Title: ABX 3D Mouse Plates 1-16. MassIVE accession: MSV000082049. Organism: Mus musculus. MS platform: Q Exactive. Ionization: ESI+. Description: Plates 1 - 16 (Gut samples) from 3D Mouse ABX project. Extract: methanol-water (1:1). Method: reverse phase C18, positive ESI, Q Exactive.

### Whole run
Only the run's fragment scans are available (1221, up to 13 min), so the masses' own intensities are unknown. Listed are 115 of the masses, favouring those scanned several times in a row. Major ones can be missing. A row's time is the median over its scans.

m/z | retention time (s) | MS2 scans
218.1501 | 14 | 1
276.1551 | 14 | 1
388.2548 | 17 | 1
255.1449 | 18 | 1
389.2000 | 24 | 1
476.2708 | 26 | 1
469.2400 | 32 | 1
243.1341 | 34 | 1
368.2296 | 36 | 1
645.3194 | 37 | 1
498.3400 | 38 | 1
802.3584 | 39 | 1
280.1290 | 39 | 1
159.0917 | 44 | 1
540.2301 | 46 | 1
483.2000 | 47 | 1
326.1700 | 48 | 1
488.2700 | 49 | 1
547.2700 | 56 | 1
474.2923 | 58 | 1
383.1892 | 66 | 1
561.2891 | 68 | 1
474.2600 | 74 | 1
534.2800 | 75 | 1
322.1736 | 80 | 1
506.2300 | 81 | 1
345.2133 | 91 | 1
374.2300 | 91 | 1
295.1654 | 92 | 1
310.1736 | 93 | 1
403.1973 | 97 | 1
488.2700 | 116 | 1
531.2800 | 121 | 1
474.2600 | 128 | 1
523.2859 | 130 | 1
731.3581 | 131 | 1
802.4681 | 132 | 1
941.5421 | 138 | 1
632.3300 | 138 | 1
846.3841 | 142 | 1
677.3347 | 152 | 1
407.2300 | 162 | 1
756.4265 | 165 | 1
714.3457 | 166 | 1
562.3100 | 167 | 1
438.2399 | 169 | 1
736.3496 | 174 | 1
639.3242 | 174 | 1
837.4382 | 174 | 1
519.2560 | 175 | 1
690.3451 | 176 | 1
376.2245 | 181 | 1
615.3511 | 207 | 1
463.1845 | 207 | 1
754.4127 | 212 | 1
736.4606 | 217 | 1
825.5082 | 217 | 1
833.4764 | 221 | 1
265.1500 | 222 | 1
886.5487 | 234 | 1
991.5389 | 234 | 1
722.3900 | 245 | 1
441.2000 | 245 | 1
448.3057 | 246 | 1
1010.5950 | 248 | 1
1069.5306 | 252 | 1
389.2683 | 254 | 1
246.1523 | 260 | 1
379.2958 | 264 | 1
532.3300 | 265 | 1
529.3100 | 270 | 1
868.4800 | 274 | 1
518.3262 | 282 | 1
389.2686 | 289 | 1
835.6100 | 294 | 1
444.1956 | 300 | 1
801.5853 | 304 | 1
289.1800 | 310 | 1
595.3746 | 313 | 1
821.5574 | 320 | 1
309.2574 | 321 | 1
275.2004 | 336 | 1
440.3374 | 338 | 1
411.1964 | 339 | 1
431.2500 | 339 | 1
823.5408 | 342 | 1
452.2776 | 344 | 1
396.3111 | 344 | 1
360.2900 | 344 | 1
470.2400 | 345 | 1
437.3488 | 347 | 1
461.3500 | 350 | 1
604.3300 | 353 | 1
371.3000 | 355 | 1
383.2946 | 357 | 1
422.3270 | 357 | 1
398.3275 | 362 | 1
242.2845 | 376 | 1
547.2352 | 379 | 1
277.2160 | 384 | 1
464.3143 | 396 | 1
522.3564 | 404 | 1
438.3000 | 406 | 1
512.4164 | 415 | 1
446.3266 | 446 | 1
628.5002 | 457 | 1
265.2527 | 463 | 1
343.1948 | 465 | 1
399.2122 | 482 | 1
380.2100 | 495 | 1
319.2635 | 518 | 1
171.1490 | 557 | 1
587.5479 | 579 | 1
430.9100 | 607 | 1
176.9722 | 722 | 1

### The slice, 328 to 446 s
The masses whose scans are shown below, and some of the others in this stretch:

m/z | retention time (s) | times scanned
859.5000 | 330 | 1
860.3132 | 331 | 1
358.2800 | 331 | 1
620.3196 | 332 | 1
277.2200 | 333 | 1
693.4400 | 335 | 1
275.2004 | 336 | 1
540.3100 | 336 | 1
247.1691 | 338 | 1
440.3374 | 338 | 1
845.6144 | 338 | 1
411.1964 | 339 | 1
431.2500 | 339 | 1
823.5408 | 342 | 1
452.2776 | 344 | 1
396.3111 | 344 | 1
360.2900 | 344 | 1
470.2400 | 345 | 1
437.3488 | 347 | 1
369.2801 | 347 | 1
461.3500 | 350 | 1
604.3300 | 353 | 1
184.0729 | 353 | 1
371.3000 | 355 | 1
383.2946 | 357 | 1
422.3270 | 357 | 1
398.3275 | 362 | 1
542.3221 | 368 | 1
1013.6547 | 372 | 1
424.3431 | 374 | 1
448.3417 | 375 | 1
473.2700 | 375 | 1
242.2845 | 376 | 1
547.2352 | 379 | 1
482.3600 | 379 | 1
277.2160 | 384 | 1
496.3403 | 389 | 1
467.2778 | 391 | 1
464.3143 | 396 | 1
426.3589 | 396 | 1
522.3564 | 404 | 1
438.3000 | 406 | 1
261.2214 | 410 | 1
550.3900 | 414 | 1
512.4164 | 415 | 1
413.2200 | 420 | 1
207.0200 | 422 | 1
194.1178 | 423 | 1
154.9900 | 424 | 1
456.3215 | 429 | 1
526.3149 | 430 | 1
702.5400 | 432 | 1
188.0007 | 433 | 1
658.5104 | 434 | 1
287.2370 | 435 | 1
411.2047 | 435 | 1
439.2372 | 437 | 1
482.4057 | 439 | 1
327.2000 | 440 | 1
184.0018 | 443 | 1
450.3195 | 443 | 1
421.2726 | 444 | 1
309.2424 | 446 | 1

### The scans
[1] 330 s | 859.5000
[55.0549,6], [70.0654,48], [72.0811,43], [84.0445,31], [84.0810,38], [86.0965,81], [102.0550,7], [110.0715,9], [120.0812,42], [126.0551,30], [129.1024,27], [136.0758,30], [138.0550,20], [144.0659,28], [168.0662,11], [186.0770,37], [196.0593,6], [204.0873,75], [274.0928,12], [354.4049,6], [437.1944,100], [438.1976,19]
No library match. No formula scored well. By mass alone: 168.0662 C8H10NO3+, 144.0659 C6H10NO3+, 138.0550 C7H8NO2+, 136.0758 C8H10NO+, 126.0551 C6H8NO2+, 120.0812 C8H10N+, 110.0715 C5H8N3+, 102.0550 C4H8NO2+, 86.0965 C5H12N+, 84.0810 C5H10N+, 84.0445 C4H6NO+, 72.0811 C4H10N+, 70.0654 C4H8N+, 55.0549 C4H7+.

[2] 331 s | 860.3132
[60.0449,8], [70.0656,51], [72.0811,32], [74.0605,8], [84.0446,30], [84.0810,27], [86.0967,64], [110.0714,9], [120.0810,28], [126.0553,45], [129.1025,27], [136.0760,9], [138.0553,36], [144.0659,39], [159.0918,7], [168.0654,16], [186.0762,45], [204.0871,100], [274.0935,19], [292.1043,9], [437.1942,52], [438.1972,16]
C33H54N3O23+; most likely C33H55N3O24 as [M+H-H2O]+. No structure assigned. (p = 0.74). Class: Organooxygen compounds. This scan alone may not settle the call.
Annotated peaks:
- 437.1942 C21H29N2O8+
- 292.1043 C11H18NO8+
- 274.0935 C11H16NO7+
- 204.0871 C8H14NO5+
- 186.0762 C8H12NO4+
- 168.0654 C8H10NO3+
- 159.0918 C10H11N2+
- 144.0659 C6H10NO3+
- 138.0553 C7H8NO2+
- 136.0760 C8H10NO+
- 126.0553 C6H8NO2+
- 120.0810 C8H10N+
- 110.0714 C5H8N3+
- 86.0967 C5H12N+
- 84.0810 C5H10N+
- 84.0446 C4H6NO+
- 74.0605 C3H8NO+
- 72.0811 C4H10N+
- 70.0656 C4H8N+
- 60.0449 C2H6NO+

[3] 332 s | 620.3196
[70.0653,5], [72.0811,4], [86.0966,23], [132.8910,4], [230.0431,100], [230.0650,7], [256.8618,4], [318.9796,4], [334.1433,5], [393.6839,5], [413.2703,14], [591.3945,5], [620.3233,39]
Tentative composition C29H51NO11P+. Another ion of the same compound would help confirm this. (p = 0.59).
Annotated peaks:
- 620.3233 C29H51NO11P+ (precursor)
- 413.2703 C26H37O4+
- 230.0431 C5H13NO7P+
- 86.0966 C5H12N+
- 72.0811 C4H10N+
- 70.0653 C4H8N+

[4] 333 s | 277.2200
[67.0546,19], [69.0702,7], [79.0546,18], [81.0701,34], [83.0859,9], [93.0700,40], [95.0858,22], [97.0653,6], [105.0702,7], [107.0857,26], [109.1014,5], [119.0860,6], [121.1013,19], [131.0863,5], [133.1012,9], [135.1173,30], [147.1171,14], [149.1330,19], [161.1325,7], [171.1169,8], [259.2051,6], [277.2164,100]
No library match. Formula candidates: C15H33O2S+, score 0.10. By mass alone: 69.0702 C5H9+, 67.0546 C5H7+.

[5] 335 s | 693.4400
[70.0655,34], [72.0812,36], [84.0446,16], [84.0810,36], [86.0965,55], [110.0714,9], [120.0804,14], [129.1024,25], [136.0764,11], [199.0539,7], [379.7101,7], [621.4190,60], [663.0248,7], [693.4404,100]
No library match. No formula scored well. By mass alone: 136.0764 C8H10NO+, 120.0804 C8H10N+, 110.0714 C5H8N3+, 86.0965 C5H12N+, 84.0810 C5H10N+, 84.0446 C4H6NO+, 72.0812 C4H10N+, 70.0655 C4H8N+.

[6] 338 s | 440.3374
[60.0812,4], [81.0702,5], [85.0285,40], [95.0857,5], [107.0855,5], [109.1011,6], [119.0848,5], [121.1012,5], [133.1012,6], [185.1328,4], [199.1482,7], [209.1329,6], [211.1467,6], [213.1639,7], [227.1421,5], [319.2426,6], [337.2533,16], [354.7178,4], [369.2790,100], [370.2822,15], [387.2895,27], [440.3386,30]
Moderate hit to Cholic Acid, Methyl Ester, COC(=O)CCC(C)C1CCC2C3C(O)CC4CC(O)CCC4(C)C3CC(O)C12C; C25H42O5 as [M+NH4]+. The formula is firmer than the structure. Belongs to Steroids and steroid derivatives.
Annotated peaks:
- 440.3386 C25H46NO5+ (precursor)
- 387.2895 C25H39O3+ (loss of 2 H2O + NH3)
- 369.2790 C25H37O2+
- 337.2533 C24H33O+
- 213.1639 C16H21+
- 209.1329 C16H17+
- 199.1482 C15H19+

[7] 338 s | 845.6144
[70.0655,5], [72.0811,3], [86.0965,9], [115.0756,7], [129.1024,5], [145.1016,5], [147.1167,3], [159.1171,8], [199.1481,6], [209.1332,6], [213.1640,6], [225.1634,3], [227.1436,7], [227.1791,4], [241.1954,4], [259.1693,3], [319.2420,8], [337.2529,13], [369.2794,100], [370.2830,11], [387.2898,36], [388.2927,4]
Elutes with scan 6, and the two masses fit one molecule, C25H42O5, as [M+NH4]+ there and [2M+H]+ here. That would make the ion C50H85O10+.
Annotated peaks:
- 387.2898 C25H39O3+
- 369.2794 C25H37O2+
- 337.2529 C24H33O+
- 319.2420 C24H31+
- 227.1791 C17H23+
- 227.1436 C16H19O+
- 213.1640 C16H21+
- 209.1332 C16H17+
- 199.1481 C15H19+
- 159.1171 C12H15+
- 145.1016 C11H13+
- 115.0756 C6H11O2+

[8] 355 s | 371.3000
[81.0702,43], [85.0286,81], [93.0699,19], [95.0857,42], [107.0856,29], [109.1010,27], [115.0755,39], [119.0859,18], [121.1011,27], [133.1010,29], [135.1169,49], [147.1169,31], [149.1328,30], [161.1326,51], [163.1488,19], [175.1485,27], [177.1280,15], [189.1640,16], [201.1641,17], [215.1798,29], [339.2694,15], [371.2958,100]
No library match. No formula scored well. By mass alone: 163.1488 C12H19+, 161.1326 C12H17+, 149.1328 C11H17+, 147.1169 C11H15+, 135.1169 C10H15+, 133.1010 C10H13+, 121.1011 C9H13+, 119.0859 C9H11+, 115.0755 C6H11O2+, 109.1010 C8H13+, 107.0856 C8H11+, 95.0857 C7H11+, 93.0699 C7H9+, 85.0286 C4H5O2+, 81.0702 C6H9+.

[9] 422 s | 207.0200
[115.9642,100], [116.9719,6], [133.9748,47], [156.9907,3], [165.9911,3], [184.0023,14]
Likely inorganic or metal-containing ion. This scan alone may not settle the call. (p = 0.78)

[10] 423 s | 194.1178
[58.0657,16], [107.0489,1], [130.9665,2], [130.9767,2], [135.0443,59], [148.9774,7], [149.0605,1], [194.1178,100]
[M]+ of C11H16NO2; best candidate, uncertain: (4-carboxyphenyl)methyl-trimethylazanium, C[N+](C)(C)Cc1ccc(C(=O)O)cc1. (p = 0.57).
Annotated peaks:
- 194.1178 C11H16NO2+ (precursor)
- 135.0443 C8H7O2+ (loss of C3H9N)
- 58.0657 C3H8N+ (loss of C8H8O2)
Chance of each structure for C11H16NO2 [M]+:
- (4-carboxyphenyl)methyl-trimethylazanium, C[N+](C)(C)Cc1ccc(C(=O)O)cc1 (57%)
- (3-carboxyphenyl)methyl-trimethylazanium, C[N+](C)(C)Cc1cccc(C(=O)O)c1 (6%)
- something else (37%)

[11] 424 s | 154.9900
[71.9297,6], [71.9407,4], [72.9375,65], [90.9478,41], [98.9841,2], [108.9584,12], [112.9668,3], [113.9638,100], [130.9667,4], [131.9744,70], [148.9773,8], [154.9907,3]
Likely inorganic or metal-containing ion. (p = 0.80)

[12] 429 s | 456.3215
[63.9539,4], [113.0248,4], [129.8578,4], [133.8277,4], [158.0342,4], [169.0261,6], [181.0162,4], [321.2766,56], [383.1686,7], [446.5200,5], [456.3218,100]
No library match. Formula candidates: C23H48NNaO4P+, score 0.08.

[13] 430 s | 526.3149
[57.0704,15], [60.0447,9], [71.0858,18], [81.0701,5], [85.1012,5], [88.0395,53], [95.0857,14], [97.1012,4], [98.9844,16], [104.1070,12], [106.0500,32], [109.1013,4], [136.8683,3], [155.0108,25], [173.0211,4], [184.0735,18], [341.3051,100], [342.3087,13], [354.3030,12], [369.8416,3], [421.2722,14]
Tentatively the lipid LPS 18:0 (C24H48NO9P, [M+H]+). (p = 0.68).
Annotated peaks:
- 421.2722 C21H42O6P+ (loss of C3H7NO3)
- 341.3051 C21H41O3+ (loss of C3H8NO6P)
- 184.0735 C5H15NO4P+
- 173.0211 C3H10O6P+
- 155.0108 C3H8O5P+
- 106.0500 C3H8NO3+
- 104.1070 C5H14NO+
- 98.9844 H4O4P+
- 95.0857 C7H11+
- 88.0395 C3H6NO2+
- 85.1012 C6H13+
- 81.0701 C6H9+
- 71.0858 C5H11+
- 60.0447 C2H6NO+
- 57.0704 C4H9+

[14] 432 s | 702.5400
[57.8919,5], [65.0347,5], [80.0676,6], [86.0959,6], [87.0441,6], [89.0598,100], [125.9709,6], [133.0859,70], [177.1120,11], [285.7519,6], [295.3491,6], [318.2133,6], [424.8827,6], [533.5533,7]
Tentative composition C35H76NO12+. (p = 0.58).
Annotated peaks:
- 177.1120 C8H17O4+
- 133.0859 C6H13O3+
- 89.0598 C4H9O2+
- 87.0441 C4H7O2+
Chance of each structure for C35H72O12 [M+NH4]+:
- CCCCCCCCCCCCCOCCOCCOCCOCCOCCOCCOCCOCCOCCOCCOCCO (41%)
- something else (59%)

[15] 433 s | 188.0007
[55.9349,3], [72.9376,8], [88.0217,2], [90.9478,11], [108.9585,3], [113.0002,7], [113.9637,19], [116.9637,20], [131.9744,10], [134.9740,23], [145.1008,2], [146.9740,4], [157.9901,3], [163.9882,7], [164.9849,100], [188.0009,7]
Likely inorganic or metal-containing ion. (p = 0.80)

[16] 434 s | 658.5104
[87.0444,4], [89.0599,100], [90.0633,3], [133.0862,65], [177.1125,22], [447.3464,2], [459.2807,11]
C33H72NO11+; most likely C33H68O11 as [M+NH4]+. No structure assigned. (p = 0.78). Class: Organooxygen compounds.
Annotated peaks:
- 459.2807 C20H43O11+ (loss of C13H29N)
- 177.1125 C8H17O4+
- 133.0862 C6H13O3+
- 89.0599 C4H9O2+
Chance of each structure for C33H68O11 [M+NH4]+:
- C13-Alcohol-10-ethoxylate, CCCCCCCCCCCCCOCCOCCOCCOCCOCCOCCOCCOCCOCCOCCO (23%)
- CCCCCCCCCCCC(C)OCCOCCOCCOCCOCCOCCOCCOCCOCCOCCO (20%)
- CC(C)CCCCCCCCCCOCCOCCOCCOCCOCCOCCOCCOCCOCCOCCO (5%)
- something else (52%)

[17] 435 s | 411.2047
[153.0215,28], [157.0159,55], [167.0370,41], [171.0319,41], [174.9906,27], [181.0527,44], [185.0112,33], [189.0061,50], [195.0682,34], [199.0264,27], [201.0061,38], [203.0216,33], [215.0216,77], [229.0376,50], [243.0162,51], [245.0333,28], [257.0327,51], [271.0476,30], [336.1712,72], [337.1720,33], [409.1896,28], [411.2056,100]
Likely metal adduct ion. (p = 0.74)

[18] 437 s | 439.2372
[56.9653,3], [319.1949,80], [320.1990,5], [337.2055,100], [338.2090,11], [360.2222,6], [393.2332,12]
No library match. Formula candidates: C21H35N4O4S+, score 0.35. Mass differences fit CH2O2 to 393.2332.

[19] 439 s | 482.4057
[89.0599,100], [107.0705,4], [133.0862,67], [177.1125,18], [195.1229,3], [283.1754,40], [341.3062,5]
C25H56NO7+; most likely C25H52O7 as [M+NH4]+. No structure assigned. (p = 0.89). Class: Organooxygen compounds.
Annotated peaks:
- 283.1754 C12H27O7+ (loss of C13H29N)
- 107.0705 C4H11O3+
Chance of each structure for C25H52O7 [M+NH4]+:
- CCCCCCCCCCCCCOCCOCCOCCOCCOCCOCCO (27%)
- CCCCCCCCCCCC(C)OCCOCCOCCOCCOCCOCCO (in silico) (8%)
- something else (65%)

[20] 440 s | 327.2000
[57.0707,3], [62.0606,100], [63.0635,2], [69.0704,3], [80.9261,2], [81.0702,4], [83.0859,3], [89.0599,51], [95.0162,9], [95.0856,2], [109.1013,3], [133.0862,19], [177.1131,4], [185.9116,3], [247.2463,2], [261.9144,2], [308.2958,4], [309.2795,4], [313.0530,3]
Ion formula C14H31O8+; adduct and structure open. Much of the strong signal is not assigned to this ion.

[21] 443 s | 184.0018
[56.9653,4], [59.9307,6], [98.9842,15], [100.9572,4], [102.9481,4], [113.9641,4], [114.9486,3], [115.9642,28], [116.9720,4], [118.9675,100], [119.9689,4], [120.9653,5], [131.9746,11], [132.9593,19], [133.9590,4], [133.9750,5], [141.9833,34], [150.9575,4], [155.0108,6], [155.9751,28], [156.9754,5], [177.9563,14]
Likely inorganic or metal-containing ion. (p = 0.80)

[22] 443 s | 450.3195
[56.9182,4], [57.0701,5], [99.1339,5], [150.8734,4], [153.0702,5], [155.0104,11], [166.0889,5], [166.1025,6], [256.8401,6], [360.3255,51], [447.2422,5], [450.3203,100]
Tentative composition C24H45NNaO5+. This scan alone may not settle the call. (p = 0.72).
Annotated peaks:
- 450.3203 C24H45NNaO5+ (precursor)
- 153.0702 C12H9+
- 57.0701 C4H9+

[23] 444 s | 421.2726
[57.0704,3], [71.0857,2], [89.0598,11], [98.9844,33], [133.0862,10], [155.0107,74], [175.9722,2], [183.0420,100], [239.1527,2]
Tentative composition C21H42O6P+. (p = 0.58).
Annotated peaks:
- 183.0420 C5H12O5P+
- 155.0107 C3H8O5P+
- 98.9844 H4O4P+

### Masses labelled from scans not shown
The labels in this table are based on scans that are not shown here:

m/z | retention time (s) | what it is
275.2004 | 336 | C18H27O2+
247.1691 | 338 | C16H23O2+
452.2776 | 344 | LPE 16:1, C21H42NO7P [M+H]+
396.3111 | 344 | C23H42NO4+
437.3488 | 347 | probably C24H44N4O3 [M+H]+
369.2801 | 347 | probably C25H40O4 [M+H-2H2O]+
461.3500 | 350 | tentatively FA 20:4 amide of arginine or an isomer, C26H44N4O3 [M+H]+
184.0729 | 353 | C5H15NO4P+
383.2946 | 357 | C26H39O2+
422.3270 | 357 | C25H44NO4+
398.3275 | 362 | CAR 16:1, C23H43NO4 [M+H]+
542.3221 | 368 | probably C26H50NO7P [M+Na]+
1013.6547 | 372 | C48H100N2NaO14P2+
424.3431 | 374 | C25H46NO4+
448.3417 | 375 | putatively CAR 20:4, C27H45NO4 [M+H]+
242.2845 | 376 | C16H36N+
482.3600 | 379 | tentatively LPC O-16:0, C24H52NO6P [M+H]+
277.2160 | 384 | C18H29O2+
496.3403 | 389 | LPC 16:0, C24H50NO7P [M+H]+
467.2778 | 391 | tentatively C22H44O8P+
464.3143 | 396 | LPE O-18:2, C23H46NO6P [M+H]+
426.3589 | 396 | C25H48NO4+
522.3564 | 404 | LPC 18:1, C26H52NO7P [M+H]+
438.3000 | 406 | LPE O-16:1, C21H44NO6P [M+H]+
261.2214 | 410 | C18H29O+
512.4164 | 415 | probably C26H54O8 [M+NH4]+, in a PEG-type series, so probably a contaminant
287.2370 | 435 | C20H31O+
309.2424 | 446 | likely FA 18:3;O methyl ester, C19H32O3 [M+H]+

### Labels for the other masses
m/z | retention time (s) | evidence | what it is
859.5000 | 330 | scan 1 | no label
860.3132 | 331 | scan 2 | probably C33H55N3O24 [M+H-H2O]+
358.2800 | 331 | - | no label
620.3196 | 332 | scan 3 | tentatively C29H51NO11P+
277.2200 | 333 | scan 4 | no label
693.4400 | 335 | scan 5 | no label
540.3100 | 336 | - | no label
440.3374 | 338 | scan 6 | tentatively Cholic Acid, Methyl Ester or an isomer, C25H42O5 [M+NH4]+
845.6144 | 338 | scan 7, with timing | probably [2M+H]+ of the molecule that gives 440.3374 (tentatively Cholic Acid, Methyl Ester or an isomer)
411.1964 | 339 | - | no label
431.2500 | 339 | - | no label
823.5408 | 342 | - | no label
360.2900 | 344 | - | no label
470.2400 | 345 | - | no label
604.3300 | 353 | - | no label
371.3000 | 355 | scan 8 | no label
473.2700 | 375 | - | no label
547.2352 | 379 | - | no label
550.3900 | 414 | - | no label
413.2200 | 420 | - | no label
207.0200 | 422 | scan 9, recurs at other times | probably an inorganic or metal-containing ion (perhaps background, or a peak's tail)
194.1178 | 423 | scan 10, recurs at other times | tentatively (4-carboxyphenyl)methyl-trimethylazanium, C11H16NO2 [M]+, usually a lab contaminant (perhaps background, or a peak's tail)
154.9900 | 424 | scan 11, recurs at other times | probably an inorganic or metal-containing ion (perhaps background, or a peak's tail)
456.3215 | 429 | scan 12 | no label
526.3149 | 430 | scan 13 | tentatively LPS 18:0, C24H48NO9P [M+H]+
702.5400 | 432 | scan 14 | tentatively C35H76NO12+
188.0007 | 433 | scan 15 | probably an inorganic or metal-containing ion
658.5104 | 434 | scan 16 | probably C33H68O11 [M+NH4]+
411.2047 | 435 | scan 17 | probably a metal adduct ion
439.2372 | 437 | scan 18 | no label
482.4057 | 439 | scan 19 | probably C25H52O7 [M+NH4]+
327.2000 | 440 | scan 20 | probably C14H31O8+ (the spectrum may be mixed)
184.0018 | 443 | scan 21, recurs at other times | probably an inorganic or metal-containing ion (perhaps background, or a peak's tail)
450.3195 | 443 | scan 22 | tentatively C24H45NNaO5+
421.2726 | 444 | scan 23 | tentatively C21H42O6P+

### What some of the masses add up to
- At 338 s, 2 masses probably come from one molecule, tentatively Cholic Acid, Methyl Ester or an isomer (C25H42O5): 440.3374 [M+NH4]+ and 845.6144 [2M+H]+.